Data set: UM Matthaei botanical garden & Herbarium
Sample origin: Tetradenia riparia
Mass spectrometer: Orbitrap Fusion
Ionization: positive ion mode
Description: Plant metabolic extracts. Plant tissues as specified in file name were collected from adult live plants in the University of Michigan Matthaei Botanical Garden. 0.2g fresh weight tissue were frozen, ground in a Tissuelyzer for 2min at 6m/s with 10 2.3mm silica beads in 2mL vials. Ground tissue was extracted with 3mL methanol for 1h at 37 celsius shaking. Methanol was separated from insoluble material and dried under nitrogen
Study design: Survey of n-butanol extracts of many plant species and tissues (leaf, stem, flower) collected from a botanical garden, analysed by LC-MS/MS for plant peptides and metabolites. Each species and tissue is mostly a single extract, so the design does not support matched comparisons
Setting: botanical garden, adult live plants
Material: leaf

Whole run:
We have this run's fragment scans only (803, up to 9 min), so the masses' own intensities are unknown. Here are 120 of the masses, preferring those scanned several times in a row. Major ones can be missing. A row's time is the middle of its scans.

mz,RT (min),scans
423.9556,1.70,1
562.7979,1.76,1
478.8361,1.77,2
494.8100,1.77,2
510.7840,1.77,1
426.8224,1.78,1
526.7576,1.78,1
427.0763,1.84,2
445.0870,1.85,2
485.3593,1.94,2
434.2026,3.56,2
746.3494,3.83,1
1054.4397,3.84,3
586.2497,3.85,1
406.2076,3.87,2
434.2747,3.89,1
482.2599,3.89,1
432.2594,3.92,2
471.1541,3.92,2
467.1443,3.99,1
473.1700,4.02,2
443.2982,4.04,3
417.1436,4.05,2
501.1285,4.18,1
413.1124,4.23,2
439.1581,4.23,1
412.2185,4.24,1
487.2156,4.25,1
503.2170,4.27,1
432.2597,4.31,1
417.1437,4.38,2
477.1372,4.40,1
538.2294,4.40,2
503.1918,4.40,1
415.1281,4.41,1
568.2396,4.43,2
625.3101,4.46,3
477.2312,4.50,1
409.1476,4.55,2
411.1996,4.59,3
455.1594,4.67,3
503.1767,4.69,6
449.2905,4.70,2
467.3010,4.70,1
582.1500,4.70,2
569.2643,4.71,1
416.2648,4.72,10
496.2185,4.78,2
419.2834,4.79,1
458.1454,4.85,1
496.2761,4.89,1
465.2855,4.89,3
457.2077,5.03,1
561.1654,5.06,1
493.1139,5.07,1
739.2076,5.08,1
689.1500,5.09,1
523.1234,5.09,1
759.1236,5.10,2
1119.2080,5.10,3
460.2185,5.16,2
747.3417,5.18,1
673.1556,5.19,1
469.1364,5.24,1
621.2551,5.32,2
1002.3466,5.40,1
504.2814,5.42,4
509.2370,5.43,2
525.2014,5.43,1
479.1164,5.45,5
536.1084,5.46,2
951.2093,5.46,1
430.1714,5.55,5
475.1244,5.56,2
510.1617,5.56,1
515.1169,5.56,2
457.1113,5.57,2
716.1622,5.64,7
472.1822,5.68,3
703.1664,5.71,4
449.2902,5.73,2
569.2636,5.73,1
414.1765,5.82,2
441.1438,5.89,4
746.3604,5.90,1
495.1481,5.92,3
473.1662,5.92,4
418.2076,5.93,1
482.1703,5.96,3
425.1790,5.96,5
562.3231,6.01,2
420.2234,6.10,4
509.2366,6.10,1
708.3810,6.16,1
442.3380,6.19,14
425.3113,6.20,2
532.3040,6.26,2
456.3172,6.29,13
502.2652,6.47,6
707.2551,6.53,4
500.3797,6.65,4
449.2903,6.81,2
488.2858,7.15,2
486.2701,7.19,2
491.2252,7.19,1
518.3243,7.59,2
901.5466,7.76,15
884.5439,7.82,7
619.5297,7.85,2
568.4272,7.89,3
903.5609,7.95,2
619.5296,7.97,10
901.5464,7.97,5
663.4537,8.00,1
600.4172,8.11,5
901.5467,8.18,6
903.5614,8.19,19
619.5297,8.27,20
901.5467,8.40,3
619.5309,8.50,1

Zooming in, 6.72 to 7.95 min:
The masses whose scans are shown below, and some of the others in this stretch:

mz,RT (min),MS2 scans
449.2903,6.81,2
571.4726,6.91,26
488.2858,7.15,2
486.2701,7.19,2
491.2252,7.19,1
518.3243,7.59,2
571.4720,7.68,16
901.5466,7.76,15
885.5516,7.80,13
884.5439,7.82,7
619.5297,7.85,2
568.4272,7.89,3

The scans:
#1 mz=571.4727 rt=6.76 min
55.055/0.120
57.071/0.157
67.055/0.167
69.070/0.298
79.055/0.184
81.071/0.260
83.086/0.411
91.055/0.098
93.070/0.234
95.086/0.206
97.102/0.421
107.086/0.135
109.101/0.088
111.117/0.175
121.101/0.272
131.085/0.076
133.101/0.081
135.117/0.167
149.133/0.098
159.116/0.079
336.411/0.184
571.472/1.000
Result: Ion formula probably C37H63O4+.
Peaks:
  55.055 = C4H7+
  57.071 = C4H9+
  67.055 = C5H7+
  69.070 = C5H9+
  79.055 = C6H7+
  81.071 = C6H9+
  83.086 = C6H11+
  91.055 = C7H7+
  93.070 = C7H9+
  95.086 = C7H11+
  97.102 = C7H13+
  107.086 = C8H11+
  109.101 = C8H13+
  111.117 = C8H15+
  121.101 = C9H13+
  131.085 = C10H11+
  133.101 = C10H13+
  135.117 = C10H15+
  149.133 = C11H17+
  159.116 = C12H15+
  571.472 = C37H63O4+ precursor

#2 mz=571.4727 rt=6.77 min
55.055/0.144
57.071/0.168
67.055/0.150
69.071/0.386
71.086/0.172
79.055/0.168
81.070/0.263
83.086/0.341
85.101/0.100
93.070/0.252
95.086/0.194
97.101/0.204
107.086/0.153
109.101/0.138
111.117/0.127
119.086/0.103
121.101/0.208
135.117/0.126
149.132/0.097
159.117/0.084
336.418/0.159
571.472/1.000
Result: Ion formula probably C37H63O4+.
Peaks:
  55.055 = C4H7+
  57.071 = C4H9+
  67.055 = C5H7+
  69.071 = C5H9+
  71.086 = C5H11+
  79.055 = C6H7+
  81.070 = C6H9+
  83.086 = C6H11+
  85.101 = C6H13+
  93.070 = C7H9+
  95.086 = C7H11+
  97.101 = C7H13+
  107.086 = C8H11+
  109.101 = C8H13+
  111.117 = C8H15+
  119.086 = C9H11+
  121.101 = C9H13+
  135.117 = C10H15+
  149.132 = C11H17+
  159.117 = C12H15+
  571.472 = C37H63O4+ precursor

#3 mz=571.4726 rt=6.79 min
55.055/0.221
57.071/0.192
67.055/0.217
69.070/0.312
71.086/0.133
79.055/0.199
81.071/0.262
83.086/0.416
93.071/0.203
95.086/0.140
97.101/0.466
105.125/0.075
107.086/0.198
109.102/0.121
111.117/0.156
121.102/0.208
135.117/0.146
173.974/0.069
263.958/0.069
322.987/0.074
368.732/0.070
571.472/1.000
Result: Ion formula probably C37H63O4+.
Peaks:
  55.055 = C4H7+
  57.071 = C4H9+
  67.055 = C5H7+
  69.070 = C5H9+
  71.086 = C5H11+
  79.055 = C6H7+
  81.071 = C6H9+
  83.086 = C6H11+
  93.071 = C7H9+
  95.086 = C7H11+
  97.101 = C7H13+
  107.086 = C8H11+
  109.102 = C8H13+
  111.117 = C8H15+
  121.102 = C9H13+
  135.117 = C10H15+
  571.472 = C37H63O4+ precursor

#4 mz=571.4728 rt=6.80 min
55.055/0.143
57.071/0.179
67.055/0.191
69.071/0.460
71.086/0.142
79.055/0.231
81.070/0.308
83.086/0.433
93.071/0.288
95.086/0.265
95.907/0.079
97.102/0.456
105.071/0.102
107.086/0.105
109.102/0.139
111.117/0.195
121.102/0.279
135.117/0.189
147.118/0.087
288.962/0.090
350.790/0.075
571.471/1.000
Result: Ion formula probably C37H63O4+.
Peaks:
  55.055 = C4H7+
  57.071 = C4H9+
  67.055 = C5H7+
  69.071 = C5H9+
  71.086 = C5H11+
  79.055 = C6H7+
  81.070 = C6H9+
  83.086 = C6H11+
  93.071 = C7H9+
  95.086 = C7H11+
  97.102 = C7H13+
  107.086 = C8H11+
  109.102 = C8H13+
  111.117 = C8H15+
  121.102 = C9H13+
  135.117 = C10H15+
  571.471 = C37H63O4+ precursor

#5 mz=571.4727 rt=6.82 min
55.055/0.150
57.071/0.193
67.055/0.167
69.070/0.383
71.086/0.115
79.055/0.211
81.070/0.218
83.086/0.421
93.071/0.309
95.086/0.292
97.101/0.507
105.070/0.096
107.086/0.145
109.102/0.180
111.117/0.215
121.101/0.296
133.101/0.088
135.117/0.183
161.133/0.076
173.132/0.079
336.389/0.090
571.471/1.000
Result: Ion formula probably C37H63O4+.
Peaks:
  55.055 = C4H7+
  57.071 = C4H9+
  67.055 = C5H7+
  69.070 = C5H9+
  71.086 = C5H11+
  79.055 = C6H7+
  81.070 = C6H9+
  83.086 = C6H11+
  93.071 = C7H9+
  95.086 = C7H11+
  97.101 = C7H13+
  105.070 = C8H9+
  107.086 = C8H11+
  109.102 = C8H13+
  111.117 = C8H15+
  121.101 = C9H13+
  133.101 = C10H13+
  135.117 = C10H15+
  161.133 = C12H17+
  173.132 = C13H17+
  571.471 = C37H63O4+ precursor

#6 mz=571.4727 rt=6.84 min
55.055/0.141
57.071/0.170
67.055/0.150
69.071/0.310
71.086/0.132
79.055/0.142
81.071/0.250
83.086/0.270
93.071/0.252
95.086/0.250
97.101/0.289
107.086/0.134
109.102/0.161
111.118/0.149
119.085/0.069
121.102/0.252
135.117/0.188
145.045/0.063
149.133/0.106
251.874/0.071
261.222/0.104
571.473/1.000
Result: Ion formula probably C37H63O4+.
Peaks:
  55.055 = C4H7+
  57.071 = C4H9+
  67.055 = C5H7+
  69.071 = C5H9+
  71.086 = C5H11+
  79.055 = C6H7+
  81.071 = C6H9+
  83.086 = C6H11+
  93.071 = C7H9+
  95.086 = C7H11+
  97.101 = C7H13+
  107.086 = C8H11+
  109.102 = C8H13+
  111.118 = C8H15+
  119.085 = C9H11+
  121.102 = C9H13+
  135.117 = C10H15+
  149.133 = C11H17+
  261.222 = C18H29O+
  571.473 = C37H63O4+ precursor

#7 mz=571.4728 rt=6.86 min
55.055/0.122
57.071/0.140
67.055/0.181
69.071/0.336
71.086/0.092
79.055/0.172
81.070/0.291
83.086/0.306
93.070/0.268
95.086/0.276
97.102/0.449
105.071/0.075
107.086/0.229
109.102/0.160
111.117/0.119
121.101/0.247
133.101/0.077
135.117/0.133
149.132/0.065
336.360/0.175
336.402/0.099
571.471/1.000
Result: Ion formula probably C37H63O4+.
Peaks:
  55.055 = C4H7+
  57.071 = C4H9+
  67.055 = C5H7+
  69.071 = C5H9+
  71.086 = C5H11+
  79.055 = C6H7+
  81.070 = C6H9+
  83.086 = C6H11+
  93.070 = C7H9+
  95.086 = C7H11+
  97.102 = C7H13+
  105.071 = C8H9+
  107.086 = C8H11+
  109.102 = C8H13+
  111.117 = C8H15+
  121.101 = C9H13+
  133.101 = C10H13+
  135.117 = C10H15+
  149.132 = C11H17+
  571.471 = C37H63O4+ precursor

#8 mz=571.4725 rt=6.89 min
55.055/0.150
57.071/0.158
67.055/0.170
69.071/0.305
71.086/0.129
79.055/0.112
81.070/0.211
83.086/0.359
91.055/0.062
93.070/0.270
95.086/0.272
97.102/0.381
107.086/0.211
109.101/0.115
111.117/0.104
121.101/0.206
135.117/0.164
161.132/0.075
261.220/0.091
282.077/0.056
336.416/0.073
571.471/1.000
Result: Ion formula probably C37H63O4+.
Peaks:
  55.055 = C4H7+
  57.071 = C4H9+
  67.055 = C5H7+
  69.071 = C5H9+
  71.086 = C5H11+
  79.055 = C6H7+
  81.070 = C6H9+
  83.086 = C6H11+
  91.055 = C7H7+
  93.070 = C7H9+
  95.086 = C7H11+
  97.102 = C7H13+
  107.086 = C8H11+
  109.101 = C8H13+
  111.117 = C8H15+
  121.101 = C9H13+
  135.117 = C10H15+
  161.132 = C12H17+
  571.471 = C37H63O4+ precursor

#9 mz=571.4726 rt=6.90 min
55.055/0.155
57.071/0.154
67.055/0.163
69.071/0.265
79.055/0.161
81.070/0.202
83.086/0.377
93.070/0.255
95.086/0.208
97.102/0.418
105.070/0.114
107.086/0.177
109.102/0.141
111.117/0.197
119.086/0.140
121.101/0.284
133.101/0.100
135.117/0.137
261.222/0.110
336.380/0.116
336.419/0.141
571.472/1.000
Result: Ion formula probably C37H63O4+.
Peaks:
  55.055 = C4H7+
  57.071 = C4H9+
  67.055 = C5H7+
  69.071 = C5H9+
  79.055 = C6H7+
  81.070 = C6H9+
  83.086 = C6H11+
  93.070 = C7H9+
  95.086 = C7H11+
  97.102 = C7H13+
  105.070 = C8H9+
  107.086 = C8H11+
  109.102 = C8H13+
  111.117 = C8H15+
  119.086 = C9H11+
  121.101 = C9H13+
  133.101 = C10H13+
  135.117 = C10H15+
  261.222 = C18H29O+
  571.472 = C37H63O4+ precursor

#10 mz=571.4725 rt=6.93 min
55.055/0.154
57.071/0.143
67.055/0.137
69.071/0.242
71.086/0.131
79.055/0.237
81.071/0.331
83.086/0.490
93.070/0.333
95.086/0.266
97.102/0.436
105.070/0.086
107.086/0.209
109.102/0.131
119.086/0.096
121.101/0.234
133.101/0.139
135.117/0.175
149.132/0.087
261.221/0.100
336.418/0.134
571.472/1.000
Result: Ion formula probably C37H63O4+.
Peaks:
  55.055 = C4H7+
  57.071 = C4H9+
  67.055 = C5H7+
  69.071 = C5H9+
  71.086 = C5H11+
  79.055 = C6H7+
  81.071 = C6H9+
  83.086 = C6H11+
  93.070 = C7H9+
  95.086 = C7H11+
  97.102 = C7H13+
  105.070 = C8H9+
  107.086 = C8H11+
  109.102 = C8H13+
  119.086 = C9H11+
  121.101 = C9H13+
  133.101 = C10H13+
  135.117 = C10H15+
  149.132 = C11H17+
  261.221 = C18H29O+
  571.472 = C37H63O4+ precursor

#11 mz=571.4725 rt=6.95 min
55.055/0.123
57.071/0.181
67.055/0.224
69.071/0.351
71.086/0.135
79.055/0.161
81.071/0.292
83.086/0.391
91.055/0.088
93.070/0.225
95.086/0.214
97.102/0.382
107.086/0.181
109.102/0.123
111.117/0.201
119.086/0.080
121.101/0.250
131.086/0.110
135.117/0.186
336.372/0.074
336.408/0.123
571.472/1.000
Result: Ion formula probably C37H63O4+.
Peaks:
  55.055 = C4H7+
  57.071 = C4H9+
  67.055 = C5H7+
  69.071 = C5H9+
  71.086 = C5H11+
  79.055 = C6H7+
  81.071 = C6H9+
  83.086 = C6H11+
  91.055 = C7H7+
  93.070 = C7H9+
  95.086 = C7H11+
  97.102 = C7H13+
  107.086 = C8H11+
  109.102 = C8H13+
  111.117 = C8H15+
  119.086 = C9H11+
  121.101 = C9H13+
  131.086 = C10H11+
  135.117 = C10H15+
  571.472 = C37H63O4+ precursor

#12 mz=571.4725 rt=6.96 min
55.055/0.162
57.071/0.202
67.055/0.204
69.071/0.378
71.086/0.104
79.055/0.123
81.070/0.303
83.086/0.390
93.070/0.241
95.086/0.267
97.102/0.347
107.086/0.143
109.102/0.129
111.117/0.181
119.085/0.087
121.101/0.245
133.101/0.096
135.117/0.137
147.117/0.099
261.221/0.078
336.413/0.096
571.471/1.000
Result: Ion formula probably C37H63O4+.
Peaks:
  55.055 = C4H7+
  57.071 = C4H9+
  67.055 = C5H7+
  69.071 = C5H9+
  71.086 = C5H11+
  79.055 = C6H7+
  81.070 = C6H9+
  83.086 = C6H11+
  93.070 = C7H9+
  95.086 = C7H11+
  97.102 = C7H13+
  107.086 = C8H11+
  109.102 = C8H13+
  111.117 = C8H15+
  119.085 = C9H11+
  121.101 = C9H13+
  133.101 = C10H13+
  135.117 = C10H15+
  147.117 = C11H15+
  261.221 = C18H29O+
  571.471 = C37H63O4+ precursor

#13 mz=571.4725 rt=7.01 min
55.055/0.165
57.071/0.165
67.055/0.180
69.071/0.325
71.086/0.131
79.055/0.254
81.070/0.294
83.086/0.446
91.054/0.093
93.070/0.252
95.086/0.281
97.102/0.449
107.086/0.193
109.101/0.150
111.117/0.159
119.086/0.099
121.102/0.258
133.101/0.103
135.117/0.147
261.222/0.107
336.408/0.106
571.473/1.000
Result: Ion formula probably C37H63O4+.
Peaks:
  55.055 = C4H7+
  57.071 = C4H9+
  67.055 = C5H7+
  69.071 = C5H9+
  71.086 = C5H11+
  79.055 = C6H7+
  81.070 = C6H9+
  83.086 = C6H11+
  91.054 = C7H7+
  93.070 = C7H9+
  95.086 = C7H11+
  97.102 = C7H13+
  107.086 = C8H11+
  109.101 = C8H13+
  111.117 = C8H15+
  119.086 = C9H11+
  121.102 = C9H13+
  133.101 = C10H13+
  135.117 = C10H15+
  261.222 = C18H29O+
  571.473 = C37H63O4+ precursor

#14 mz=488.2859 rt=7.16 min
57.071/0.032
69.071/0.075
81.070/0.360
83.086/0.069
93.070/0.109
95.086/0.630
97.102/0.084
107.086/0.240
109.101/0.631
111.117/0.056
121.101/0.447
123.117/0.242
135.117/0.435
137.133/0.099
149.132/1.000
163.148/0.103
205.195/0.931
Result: C24H42NO9+; most likely C24H38O9 as [M+NH4]+. No structure assigned.
Peaks:
  69.071 = C5H9+
  81.070 = C6H9+
  83.086 = C6H11+
  93.070 = C7H9+
  95.086 = C7H11+
  97.102 = C7H13+
  107.086 = C8H11+
  109.101 = C8H13+
  111.117 = C8H15+
  121.101 = C9H13+
  123.117 = C9H15+
  135.117 = C10H15+
  137.133 = C10H17+
  149.132 = C11H17+
  163.148 = C12H19+
  205.195 = C15H25+
Chance of each structure for C24H38O9 [M+NH4]+:
  CC(C)=CCCC(C)=CCCC(C)=CCOC1OC(COC(=O)CC(=O)O)C(O)C(O)C1O (in silico) 0.11
  C=CC(C)(CCC=C(C)CCC=C(C)C)OC1OC(COC(=O)CC(=O)O)C(O)C(O)C1O (in silico) 0.04
  none of these 0.85

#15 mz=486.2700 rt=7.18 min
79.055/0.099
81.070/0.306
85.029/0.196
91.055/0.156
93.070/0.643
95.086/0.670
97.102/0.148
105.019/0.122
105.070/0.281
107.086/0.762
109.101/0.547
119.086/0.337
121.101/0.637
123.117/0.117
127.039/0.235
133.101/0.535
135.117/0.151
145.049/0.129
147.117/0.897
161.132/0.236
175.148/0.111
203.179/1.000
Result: C24H40NO9+; most likely C24H36O9 as [M+NH4]+. No structure assigned. Likely class: Prenol lipids.
Peaks:
  79.055 = C6H7+
  81.070 = C6H9+
  85.029 = C4H5O2+
  91.055 = C7H7+
  93.070 = C7H9+
  95.086 = C7H11+
  97.102 = C7H13+
  105.019 = C3H5O4+
  105.070 = C8H9+
  107.086 = C8H11+
  109.101 = C8H13+
  119.086 = C9H11+
  121.101 = C9H13+
  123.117 = C9H15+
  127.039 = C6H7O3+
  133.101 = C10H13+
  135.117 = C10H15+
  145.049 = C6H9O4+
  147.117 = C11H15+
  161.132 = C12H17+
  175.148 = C13H19+
  203.179 = C15H23+

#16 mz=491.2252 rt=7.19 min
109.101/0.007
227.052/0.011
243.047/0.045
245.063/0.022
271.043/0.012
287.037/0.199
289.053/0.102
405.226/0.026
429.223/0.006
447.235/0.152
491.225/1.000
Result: Elutes with scan 15, and the two masses fit one molecule, C24H36O9, as [M+NH4]+ there and [M+Na]+ here. So this ion is probably C24H36NaO9+.
Peaks:
  227.052 = C8H12NaO6+
  243.047 = C8H12NaO7+
  245.063 = C8H14NaO7+
  271.043 = C9H12NaO8+
  287.037 = C9H12NaO9+
  289.053 = C9H14NaO9+
  405.226 = C21H34NaO6+ (loss of C3H2O3)
  447.235 = C23H36NaO7+ (loss of CO2)
  491.225 = C24H36NaO9+ precursor

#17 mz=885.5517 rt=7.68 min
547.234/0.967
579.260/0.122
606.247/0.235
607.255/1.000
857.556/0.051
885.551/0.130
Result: Tentatively Pheophytin-b, C=Cc1c(C)c2cc3nc(c4c5[nH]c(cc6nc(cc1[nH]2)C(C=O)=C6CC)c(C)c5C(=O)C4C(=O)OC)C(CCC(=O)OCC=C(C)CCCC(C)CCCC(C)CCCC(C)C)C3C or a related isomer (C55H72N4O6, [M+H]+). Likely class: Tetrapyrroles and derivatives.
Peaks:
  547.234 = C33H31N4O4+
  579.260 = C34H35N4O5+
  606.247 = C35H34N4O6+•
  607.255 = C35H35N4O6+
  857.556 = C54H73N4O5+ (loss of CO)
  885.551 = C55H73N4O6+ precursor

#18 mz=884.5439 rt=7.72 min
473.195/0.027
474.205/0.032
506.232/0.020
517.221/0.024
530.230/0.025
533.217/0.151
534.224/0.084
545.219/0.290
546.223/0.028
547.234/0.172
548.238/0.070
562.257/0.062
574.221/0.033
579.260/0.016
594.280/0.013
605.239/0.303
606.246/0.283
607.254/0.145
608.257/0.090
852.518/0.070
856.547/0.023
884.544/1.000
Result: Ion formula probably C55H71N4O6+. The selected precursor is its M+1 isotope peak.

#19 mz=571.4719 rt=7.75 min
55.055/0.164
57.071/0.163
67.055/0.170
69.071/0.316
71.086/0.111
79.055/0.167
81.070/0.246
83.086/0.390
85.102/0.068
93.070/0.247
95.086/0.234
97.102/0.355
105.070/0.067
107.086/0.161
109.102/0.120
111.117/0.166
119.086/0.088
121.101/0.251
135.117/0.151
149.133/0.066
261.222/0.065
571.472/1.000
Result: Ion formula probably C37H63O4+.
Peaks:
  55.055 = C4H7+
  57.071 = C4H9+
  67.055 = C5H7+
  69.071 = C5H9+
  71.086 = C5H11+
  79.055 = C6H7+
  81.070 = C6H9+
  83.086 = C6H11+
  85.102 = C6H13+
  93.070 = C7H9+
  95.086 = C7H11+
  97.102 = C7H13+
  105.070 = C8H9+
  107.086 = C8H11+
  109.102 = C8H13+
  111.117 = C8H15+
  119.086 = C9H11+
  121.101 = C9H13+
  135.117 = C10H15+
  149.133 = C11H17+
  261.222 = C18H29O+
  571.472 = C37H63O4+ precursor

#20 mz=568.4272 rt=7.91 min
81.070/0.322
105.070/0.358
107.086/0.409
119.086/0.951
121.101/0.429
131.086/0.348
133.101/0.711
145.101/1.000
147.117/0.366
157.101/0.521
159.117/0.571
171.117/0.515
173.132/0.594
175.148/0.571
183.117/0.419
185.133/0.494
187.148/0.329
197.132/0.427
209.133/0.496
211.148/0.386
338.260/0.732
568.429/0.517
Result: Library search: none. Ranked ion formulas (unconfirmed): C36H59NO2P+, score 0.12. Low-mass fragments fit 173.132 C13H17+, 171.117 C13H15+, 159.117 C12H15+, 157.101 C12H13+, 147.117 C11H15+, 145.101 C11H13+, 133.101 C10H13+, 131.086 C10H11+, 121.101 C9H13+, 119.086 C9H11+, 107.086 C8H11+, 105.070 C8H9+, 81.070 C6H9+.

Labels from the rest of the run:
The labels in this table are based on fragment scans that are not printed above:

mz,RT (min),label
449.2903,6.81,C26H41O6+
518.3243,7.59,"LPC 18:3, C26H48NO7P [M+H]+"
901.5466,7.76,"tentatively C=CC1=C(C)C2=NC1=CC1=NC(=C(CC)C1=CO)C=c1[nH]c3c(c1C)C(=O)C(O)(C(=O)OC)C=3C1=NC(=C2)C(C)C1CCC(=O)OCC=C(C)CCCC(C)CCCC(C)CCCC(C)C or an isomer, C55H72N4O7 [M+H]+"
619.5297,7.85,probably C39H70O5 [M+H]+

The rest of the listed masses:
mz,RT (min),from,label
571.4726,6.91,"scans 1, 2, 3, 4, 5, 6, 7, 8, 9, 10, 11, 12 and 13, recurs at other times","tentatively C37H63O4+ (perhaps background, or a peak's tail)"
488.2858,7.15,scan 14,probably C24H38O9 [M+NH4]+
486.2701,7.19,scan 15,probably C24H36O9 [M+NH4]+
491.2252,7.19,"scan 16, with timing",probably [M+Na]+ of the molecule that gives 486.2701 (C24H36O9)
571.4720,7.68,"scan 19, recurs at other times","tentatively C37H63O4+ (perhaps background, or a peak's tail)"
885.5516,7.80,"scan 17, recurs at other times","tentatively Pheophytin-b or an isomer, C55H72N4O6 [M+H]+ (perhaps background, or a peak's tail)"
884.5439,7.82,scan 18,perhaps an isotope peak of C55H71N4O6+
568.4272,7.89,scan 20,unknown

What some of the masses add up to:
- At 7.19 min, 2 masses probably come from one molecule, C24H36O9: 486.2701 [M+NH4]+ and 491.2252 [M+Na]+.